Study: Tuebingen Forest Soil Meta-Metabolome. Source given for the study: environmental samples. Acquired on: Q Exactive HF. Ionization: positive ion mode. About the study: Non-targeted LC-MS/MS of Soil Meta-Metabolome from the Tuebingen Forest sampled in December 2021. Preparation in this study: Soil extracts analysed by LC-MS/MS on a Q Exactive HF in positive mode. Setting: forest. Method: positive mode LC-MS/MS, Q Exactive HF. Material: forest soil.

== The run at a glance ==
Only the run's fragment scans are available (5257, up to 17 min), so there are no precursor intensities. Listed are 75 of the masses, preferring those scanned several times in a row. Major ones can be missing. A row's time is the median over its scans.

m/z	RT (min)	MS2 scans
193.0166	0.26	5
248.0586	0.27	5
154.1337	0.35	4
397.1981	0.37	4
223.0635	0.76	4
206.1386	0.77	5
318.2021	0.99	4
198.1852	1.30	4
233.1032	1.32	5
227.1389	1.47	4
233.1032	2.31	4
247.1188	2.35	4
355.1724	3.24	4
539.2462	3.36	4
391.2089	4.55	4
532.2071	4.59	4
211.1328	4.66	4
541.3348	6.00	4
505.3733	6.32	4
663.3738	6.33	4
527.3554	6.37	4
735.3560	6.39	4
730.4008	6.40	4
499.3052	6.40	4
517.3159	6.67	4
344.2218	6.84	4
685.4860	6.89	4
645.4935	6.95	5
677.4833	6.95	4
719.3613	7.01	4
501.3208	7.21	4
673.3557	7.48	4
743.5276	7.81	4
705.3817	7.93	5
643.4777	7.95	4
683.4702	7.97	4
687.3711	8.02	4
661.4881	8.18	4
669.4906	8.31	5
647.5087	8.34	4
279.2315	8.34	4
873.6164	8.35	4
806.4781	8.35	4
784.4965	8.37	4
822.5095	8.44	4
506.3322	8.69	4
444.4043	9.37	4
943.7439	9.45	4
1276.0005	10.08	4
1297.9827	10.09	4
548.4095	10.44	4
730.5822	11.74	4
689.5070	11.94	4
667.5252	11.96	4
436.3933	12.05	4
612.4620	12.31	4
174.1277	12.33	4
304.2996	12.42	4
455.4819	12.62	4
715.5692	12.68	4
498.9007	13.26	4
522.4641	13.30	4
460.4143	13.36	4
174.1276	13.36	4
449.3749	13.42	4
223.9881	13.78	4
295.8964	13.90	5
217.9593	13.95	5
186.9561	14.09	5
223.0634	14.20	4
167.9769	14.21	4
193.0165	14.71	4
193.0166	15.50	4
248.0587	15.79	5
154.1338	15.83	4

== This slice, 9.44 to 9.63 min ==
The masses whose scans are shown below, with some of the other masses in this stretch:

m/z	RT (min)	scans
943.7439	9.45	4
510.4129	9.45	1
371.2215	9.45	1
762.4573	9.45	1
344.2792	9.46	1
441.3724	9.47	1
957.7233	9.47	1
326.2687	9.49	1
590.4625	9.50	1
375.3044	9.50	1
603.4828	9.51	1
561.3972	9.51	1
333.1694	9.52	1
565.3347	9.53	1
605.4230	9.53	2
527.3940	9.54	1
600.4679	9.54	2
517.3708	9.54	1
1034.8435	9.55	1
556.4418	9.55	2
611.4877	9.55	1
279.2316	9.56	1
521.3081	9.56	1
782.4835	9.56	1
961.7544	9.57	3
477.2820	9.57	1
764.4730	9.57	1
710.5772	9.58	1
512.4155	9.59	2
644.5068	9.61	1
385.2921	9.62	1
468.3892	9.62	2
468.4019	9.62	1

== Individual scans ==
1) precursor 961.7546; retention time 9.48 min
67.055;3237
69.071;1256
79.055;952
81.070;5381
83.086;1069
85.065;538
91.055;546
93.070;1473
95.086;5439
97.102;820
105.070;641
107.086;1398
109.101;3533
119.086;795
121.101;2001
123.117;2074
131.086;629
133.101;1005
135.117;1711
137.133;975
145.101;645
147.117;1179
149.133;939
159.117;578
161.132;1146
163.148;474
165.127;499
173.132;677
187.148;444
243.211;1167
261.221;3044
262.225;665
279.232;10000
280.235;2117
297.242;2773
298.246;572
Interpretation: Low-mass fragments fit 173.132 C13H17+, 161.132 C12H17+, 149.133 C11H17+, 137.133 C10H17+, 119.086 C9H11+, 109.101 C8H13+, 107.086 C8H11+, 105.070 C8H9+, 97.102 C7H13+, 95.086 C7H11+, 93.070 C7H9+, 91.055 C7H7+, 85.065 C5H9O+, 83.086 C6H11+. Formula: undetermined. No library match.

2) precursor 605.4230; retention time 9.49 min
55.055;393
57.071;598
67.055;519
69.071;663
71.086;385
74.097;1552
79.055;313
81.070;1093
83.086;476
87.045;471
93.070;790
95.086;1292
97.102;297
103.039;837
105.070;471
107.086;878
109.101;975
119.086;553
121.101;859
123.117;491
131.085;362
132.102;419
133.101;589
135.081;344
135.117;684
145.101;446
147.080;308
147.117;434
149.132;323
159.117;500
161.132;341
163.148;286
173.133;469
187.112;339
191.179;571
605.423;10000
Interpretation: Tentative composition C30H62NaO10+. Another ion of the same compound would help confirm this. Estimated probability 0.85.
Peaks: 55.055 C4H7+; 57.071 C4H9+; 67.055 C5H7+; 69.071 C5H9+; 71.086 C5H11+; 79.055 C6H7+; 81.070 C6H9+; 83.086 C6H11+; 87.045 C4H7O2+; 93.070 C7H9+; 95.086 C7H11+; 97.102 C7H13+; 103.039 C4H7O3+; 105.070 C8H9+; 107.086 C8H11+; 109.101 C8H13+; 119.086 C9H11+; 135.081 C9H11O+; 147.080 C10H11O+; 149.132 C11H17+; 161.132 C12H17+; 163.148 C12H19+; 173.133 C13H17+; 187.112 C13H15O+; 191.179 C14H23+; 605.423 C30H62NaO10+ (precursor)

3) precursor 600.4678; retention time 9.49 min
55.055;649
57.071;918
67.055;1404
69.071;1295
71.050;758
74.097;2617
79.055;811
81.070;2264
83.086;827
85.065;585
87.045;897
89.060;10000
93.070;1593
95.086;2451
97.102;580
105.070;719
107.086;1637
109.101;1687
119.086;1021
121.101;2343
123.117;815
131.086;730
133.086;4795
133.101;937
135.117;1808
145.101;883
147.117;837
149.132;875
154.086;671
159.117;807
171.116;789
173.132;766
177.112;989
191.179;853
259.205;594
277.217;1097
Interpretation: Tentative composition C30H66NO10+. Estimated probability 0.90.
Peaks: 55.055 C4H7+; 57.071 C4H9+; 67.055 C5H7+; 69.071 C5H9+; 71.050 C4H7O+; 79.055 C6H7+; 81.070 C6H9+; 83.086 C6H11+; 85.065 C5H9O+; 87.045 C4H7O2+; 89.060 C4H9O2+; 93.070 C7H9+; 95.086 C7H11+; 97.102 C7H13+; 105.070 C8H9+; 107.086 C8H11+; 109.101 C8H13+; 119.086 C9H11+; 149.132 C11H17+; 154.086 C8H12NO2+; 173.132 C13H17+; 177.112 C8H17O4+; 191.179 C14H23+; 259.205 C18H27O+; 277.217 C18H29O2+

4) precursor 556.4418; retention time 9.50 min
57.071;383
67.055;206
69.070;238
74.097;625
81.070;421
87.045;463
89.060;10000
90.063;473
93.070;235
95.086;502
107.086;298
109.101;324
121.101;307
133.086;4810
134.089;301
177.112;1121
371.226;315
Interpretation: Tentatively Octaethylene glycol monododecyl ether, CCCCCCCCCCCCOCCOCCOCCOCCOCCOCCOCCOCCO or a related isomer (C28H58O9, [M+NH4]+). Estimated probability 0.52. Likely class: Organooxygen compounds.
Candidates for C28H58O9 [M+NH4]+, with the chance of each: 0.40 Octaethylene glycol monododecyl ether, CCCCCCCCCCCCOCCOCCOCCOCCOCCOCCOCCOCCO; 0.60 none of these
Peaks: 81.070 C6H9+; 87.045 C4H7O2+; 89.060 C4H9O2+; 95.086 C7H11+; 177.112 C8H17O4+

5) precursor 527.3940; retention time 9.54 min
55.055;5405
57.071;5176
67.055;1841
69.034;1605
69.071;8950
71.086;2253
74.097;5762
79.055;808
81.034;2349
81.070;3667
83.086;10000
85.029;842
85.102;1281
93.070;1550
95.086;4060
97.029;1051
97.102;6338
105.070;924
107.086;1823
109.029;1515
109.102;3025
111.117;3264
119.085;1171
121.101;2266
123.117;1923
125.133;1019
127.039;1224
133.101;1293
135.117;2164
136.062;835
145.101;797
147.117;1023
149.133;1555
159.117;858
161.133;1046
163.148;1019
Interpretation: Low-mass fragments fit 163.148 C12H19+, 161.133 C12H17+, 149.133 C11H17+, 136.062 C5H6N5+, 127.039 C6H7O3+, 125.133 C9H17+, 119.085 C9H11+, 111.117 C8H15+, 109.102 C8H13+, 109.029 C6H5O2+, 107.086 C8H11+, 105.070 C8H9+, 97.102 C7H13+, 97.029 C5H5O2+, 95.086 C7H11+, 93.070 C7H9+, 85.102 C6H13+, 85.029 C4H5O2+, 83.086 C6H11+, 81.070 C6H9+, 81.034 C5H5O+, 79.055 C6H7+. Formula: undetermined. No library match.

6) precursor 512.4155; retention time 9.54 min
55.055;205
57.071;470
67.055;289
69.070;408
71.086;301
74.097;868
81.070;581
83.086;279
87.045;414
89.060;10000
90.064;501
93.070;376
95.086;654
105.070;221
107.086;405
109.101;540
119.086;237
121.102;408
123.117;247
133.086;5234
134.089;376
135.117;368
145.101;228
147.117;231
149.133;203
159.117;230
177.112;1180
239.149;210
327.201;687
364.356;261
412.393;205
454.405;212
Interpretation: Tentatively Dodecylheptaglycol, CCCCCCCCCCCCOCCOCCOCCOCCOCCOCCOCCO or a related isomer (C26H54O8, [M+NH4]+). Estimated probability 0.52.
Peaks: 57.071 C4H9+; 69.070 C5H9+; 81.070 C6H9+; 87.045 C4H7O2+; 89.060 C4H9O2+; 95.086 C7H11+; 107.086 C8H11+; 109.101 C8H13+; 177.112 C8H17O4+; 327.201 C14H31O8+

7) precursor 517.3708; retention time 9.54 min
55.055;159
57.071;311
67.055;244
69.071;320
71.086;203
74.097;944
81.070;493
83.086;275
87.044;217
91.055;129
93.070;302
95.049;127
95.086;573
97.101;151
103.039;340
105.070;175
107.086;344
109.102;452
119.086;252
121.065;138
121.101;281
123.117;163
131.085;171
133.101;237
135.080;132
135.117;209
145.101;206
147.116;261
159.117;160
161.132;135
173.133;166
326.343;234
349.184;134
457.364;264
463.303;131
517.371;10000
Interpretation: Appears at about the same time as scan 6, and the two masses fit one molecule, C26H54O8, as [M+NH4]+ there and [M+Na]+ here. So this ion is probably C26H54NaO8+.
Peaks: 55.055 C4H7+; 57.071 C4H9+; 67.055 C5H7+; 69.071 C5H9+; 71.086 C5H11+; 81.070 C6H9+; 83.086 C6H11+; 87.044 C4H7O2+; 91.055 C7H7+; 93.070 C7H9+; 95.049 C6H7O+; 95.086 C7H11+; 97.101 C7H13+; 103.039 C4H7O3+; 105.070 C8H9+; 107.086 C8H11+; 109.102 C8H13+; 119.086 C9H11+; 121.065 C8H9O+; 135.080 C9H11O+; 161.132 C12H17+; 173.133 C13H17+; 349.184 C14H30NaO8+; 517.371 C26H54NaO8+ (precursor)

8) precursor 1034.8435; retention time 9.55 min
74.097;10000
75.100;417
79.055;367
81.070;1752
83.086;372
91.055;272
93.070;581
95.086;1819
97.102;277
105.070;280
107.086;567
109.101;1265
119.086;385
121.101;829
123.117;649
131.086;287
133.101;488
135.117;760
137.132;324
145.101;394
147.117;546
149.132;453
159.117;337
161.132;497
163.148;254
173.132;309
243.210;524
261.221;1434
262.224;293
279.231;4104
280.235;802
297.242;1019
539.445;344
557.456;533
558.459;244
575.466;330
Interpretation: Low-mass fragments fit 109.101 C8H13+, 107.086 C8H11+, 95.086 C7H11+, 93.070 C7H9+, 81.070 C6H9+, 74.097 C4H12N+. Formula: undetermined. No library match.

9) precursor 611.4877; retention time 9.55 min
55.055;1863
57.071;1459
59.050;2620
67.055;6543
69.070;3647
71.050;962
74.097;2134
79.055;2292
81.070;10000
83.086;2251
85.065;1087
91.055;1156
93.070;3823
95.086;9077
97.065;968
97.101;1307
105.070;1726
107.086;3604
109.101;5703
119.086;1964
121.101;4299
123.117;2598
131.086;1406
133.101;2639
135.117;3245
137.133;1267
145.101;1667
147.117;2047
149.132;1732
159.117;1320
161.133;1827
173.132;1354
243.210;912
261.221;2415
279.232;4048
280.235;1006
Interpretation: Tentative composition C36H67O7+. Estimated probability 0.77.
Candidates for C36H68O8 [M+H-H2O]+, with the chance of each: 0.07 CCCCCC=CCC(O)C(O)CCCCCCCC(=O)OC(CCCCCCCC(=O)O)C(O)CCCCCCCCO (in silico); 0.06 CCCCCC=CCC(O)C(O)CCCCCCCC(=O)OC(CCCCCCCC(=O)O)C(O)CC(O)CCCCCC (in silico); 0.87 none of these
Peaks: 55.055 C4H7+; 57.071 C4H9+; 59.050 C3H7O+; 67.055 C5H7+; 69.070 C5H9+; 71.050 C4H7O+; 79.055 C6H7+; 81.070 C6H9+; 83.086 C6H11+; 85.065 C5H9O+; 91.055 C7H7+; 93.070 C7H9+; 95.086 C7H11+; 97.065 C6H9O+; 97.101 C7H13+; 105.070 C8H9+; 107.086 C8H11+; 109.101 C8H13+; 119.086 C9H11+; 137.133 C10H17+; 149.132 C11H17+; 161.133 C12H17+; 173.132 C13H17+; 243.210 C18H27+; 261.221 C18H29O+; 279.232 C18H31O2+

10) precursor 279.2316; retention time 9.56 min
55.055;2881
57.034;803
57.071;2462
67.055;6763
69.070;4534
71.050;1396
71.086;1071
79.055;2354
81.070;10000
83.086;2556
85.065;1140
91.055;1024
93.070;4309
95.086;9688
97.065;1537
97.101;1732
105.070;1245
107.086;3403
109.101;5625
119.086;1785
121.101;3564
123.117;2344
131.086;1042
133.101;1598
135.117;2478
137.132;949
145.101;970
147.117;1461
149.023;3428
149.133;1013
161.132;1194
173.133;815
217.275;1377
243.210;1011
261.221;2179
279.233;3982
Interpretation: Composition C18H31O2+; not identified further. Estimated probability 1.00.
Peaks: 55.055 C4H7+; 57.034 C3H5O+; 57.071 C4H9+; 67.055 C5H7+; 69.070 C5H9+; 71.050 C4H7O+; 71.086 C5H11+; 79.055 C6H7+; 81.070 C6H9+; 83.086 C6H11+; 85.065 C5H9O+; 91.055 C7H7+; 93.070 C7H9+; 95.086 C7H11+; 97.065 C6H9O+; 97.101 C7H13+; 105.070 C8H9+; 107.086 C8H11+; 109.101 C8H13+; 119.086 C9H11+; 137.132 C10H17+; 149.133 C11H17+; 161.132 C12H17+; 261.221 C18H29O+ (H2O lost); 279.233 C18H31O2+ (precursor)

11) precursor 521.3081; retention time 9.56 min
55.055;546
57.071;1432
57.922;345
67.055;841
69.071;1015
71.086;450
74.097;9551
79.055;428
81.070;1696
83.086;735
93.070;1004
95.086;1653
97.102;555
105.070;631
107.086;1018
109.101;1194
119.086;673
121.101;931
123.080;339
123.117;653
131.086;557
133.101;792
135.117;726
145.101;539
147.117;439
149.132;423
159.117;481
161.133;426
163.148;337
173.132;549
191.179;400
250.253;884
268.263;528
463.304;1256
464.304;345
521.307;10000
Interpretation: Low-mass fragments fit 119.086 C9H11+, 109.101 C8H13+, 107.086 C8H11+, 105.070 C8H9+, 97.102 C7H13+, 95.086 C7H11+, 93.070 C7H9+. Formula: undetermined. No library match.

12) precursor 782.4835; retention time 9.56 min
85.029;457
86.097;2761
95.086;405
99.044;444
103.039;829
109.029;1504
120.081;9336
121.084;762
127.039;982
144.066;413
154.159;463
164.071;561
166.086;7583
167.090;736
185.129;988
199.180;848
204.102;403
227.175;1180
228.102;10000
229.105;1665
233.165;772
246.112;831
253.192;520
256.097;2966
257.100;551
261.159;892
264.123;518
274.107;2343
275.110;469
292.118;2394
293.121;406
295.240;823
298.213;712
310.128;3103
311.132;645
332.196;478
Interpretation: Low-mass fragments fit 127.039 C6H7O3+, 120.081 C8H10N+, 109.029 C6H5O2+, 103.039 C4H7O3+, 86.097 C5H12N+. Formula: undetermined. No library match.

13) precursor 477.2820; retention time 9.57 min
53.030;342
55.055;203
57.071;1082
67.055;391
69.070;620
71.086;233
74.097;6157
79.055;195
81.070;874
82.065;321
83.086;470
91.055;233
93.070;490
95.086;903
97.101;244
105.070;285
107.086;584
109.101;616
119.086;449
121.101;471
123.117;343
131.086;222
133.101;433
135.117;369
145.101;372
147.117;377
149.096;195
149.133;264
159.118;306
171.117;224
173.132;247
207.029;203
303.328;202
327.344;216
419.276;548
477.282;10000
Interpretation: Low-mass fragments fit 119.086 C9H11+, 109.101 C8H13+, 107.086 C8H11+, 95.086 C7H11+, 93.070 C7H9+, 82.065 C5H8N+, 81.070 C6H9+. Formula: undetermined. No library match.

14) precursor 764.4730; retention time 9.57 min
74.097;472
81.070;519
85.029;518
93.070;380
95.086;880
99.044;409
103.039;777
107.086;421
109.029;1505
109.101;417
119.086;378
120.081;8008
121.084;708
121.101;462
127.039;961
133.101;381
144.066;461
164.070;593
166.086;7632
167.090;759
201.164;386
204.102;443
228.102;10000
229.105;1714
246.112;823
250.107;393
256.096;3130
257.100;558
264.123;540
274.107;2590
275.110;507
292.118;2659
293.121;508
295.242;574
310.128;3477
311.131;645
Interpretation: Low-mass fragments fit 127.039 C6H7O3+, 120.081 C8H10N+, 109.029 C6H5O2+, 103.039 C4H7O3+, 95.086 C7H11+, 85.029 C4H5O2+. Formula: undetermined. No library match.

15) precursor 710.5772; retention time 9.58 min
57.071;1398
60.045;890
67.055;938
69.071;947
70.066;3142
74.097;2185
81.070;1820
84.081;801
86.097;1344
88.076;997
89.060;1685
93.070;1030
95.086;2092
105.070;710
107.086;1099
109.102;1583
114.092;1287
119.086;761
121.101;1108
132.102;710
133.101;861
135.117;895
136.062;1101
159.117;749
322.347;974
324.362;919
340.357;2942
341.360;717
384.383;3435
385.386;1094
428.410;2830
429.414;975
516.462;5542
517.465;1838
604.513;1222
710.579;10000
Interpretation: Low-mass fragments fit 136.062 C5H6N5+, 132.102 C6H14NO2+, 119.086 C9H11+, 114.092 C6H12NO+, 109.102 C8H13+, 107.086 C8H11+, 105.070 C8H9+, 95.086 C7H11+, 93.070 C7H9+, 89.060 C4H9O2+, 88.076 C4H10NO+, 86.097 C5H12N+, 84.081 C5H10N+. Formula: undetermined. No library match.

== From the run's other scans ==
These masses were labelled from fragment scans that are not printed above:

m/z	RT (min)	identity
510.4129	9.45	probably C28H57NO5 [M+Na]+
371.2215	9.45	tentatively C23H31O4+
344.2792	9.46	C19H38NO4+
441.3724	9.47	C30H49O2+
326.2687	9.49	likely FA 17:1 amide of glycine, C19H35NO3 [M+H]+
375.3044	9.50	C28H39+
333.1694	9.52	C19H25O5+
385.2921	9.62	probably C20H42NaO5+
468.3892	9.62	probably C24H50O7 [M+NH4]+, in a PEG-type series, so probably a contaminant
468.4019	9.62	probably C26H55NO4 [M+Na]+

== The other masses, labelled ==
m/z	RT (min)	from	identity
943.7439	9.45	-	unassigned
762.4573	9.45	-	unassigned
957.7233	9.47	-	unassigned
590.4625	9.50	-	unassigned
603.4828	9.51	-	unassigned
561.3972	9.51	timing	probably [M+Na]+ of the molecule that gives 556.4418 (tentatively Octaethylene glycol monododecyl ether or an isomer), usually a lab contaminant
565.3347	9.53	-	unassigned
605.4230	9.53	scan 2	tentatively C30H62NaO10+
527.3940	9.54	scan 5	unassigned
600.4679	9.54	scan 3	tentatively C30H66NO10+, in a PEG-type series, so probably a contaminant
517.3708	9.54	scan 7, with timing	probably [M+Na]+ of the molecule that gives 512.4155 (tentatively Dodecylheptaglycol or an isomer), usually a lab contaminant
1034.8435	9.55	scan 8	unassigned
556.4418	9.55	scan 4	tentatively Octaethylene glycol monododecyl ether or an isomer, C28H58O9 [M+NH4]+, usually a lab contaminant
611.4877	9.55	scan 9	tentatively C36H67O7+
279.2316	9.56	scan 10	C18H31O2+
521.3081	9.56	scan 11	unassigned
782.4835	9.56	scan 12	unassigned
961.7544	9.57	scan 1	unassigned
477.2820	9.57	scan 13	unassigned
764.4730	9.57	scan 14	unassigned
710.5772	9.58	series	likely an ethoxylated polymer, in a series 44.026 Da apart in neutral mass
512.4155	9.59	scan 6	tentatively Dodecylheptaglycol or an isomer, C26H54O8 [M+NH4]+, usually a lab contaminant
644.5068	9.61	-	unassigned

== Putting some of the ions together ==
- At 9.55 min, 2 masses probably come from one molecule, tentatively Octaethylene glycol monododecyl ether or an isomer (C28H58O9), usually a lab contaminant: 556.4418 [M+NH4]+ and 561.3972 [M+Na]+.
- At 9.59 min, 2 masses probably come from one molecule, tentatively Dodecylheptaglycol or an isomer (C26H54O8), usually a lab contaminant: 512.4155 [M+NH4]+ and 517.3708 [M+Na]+.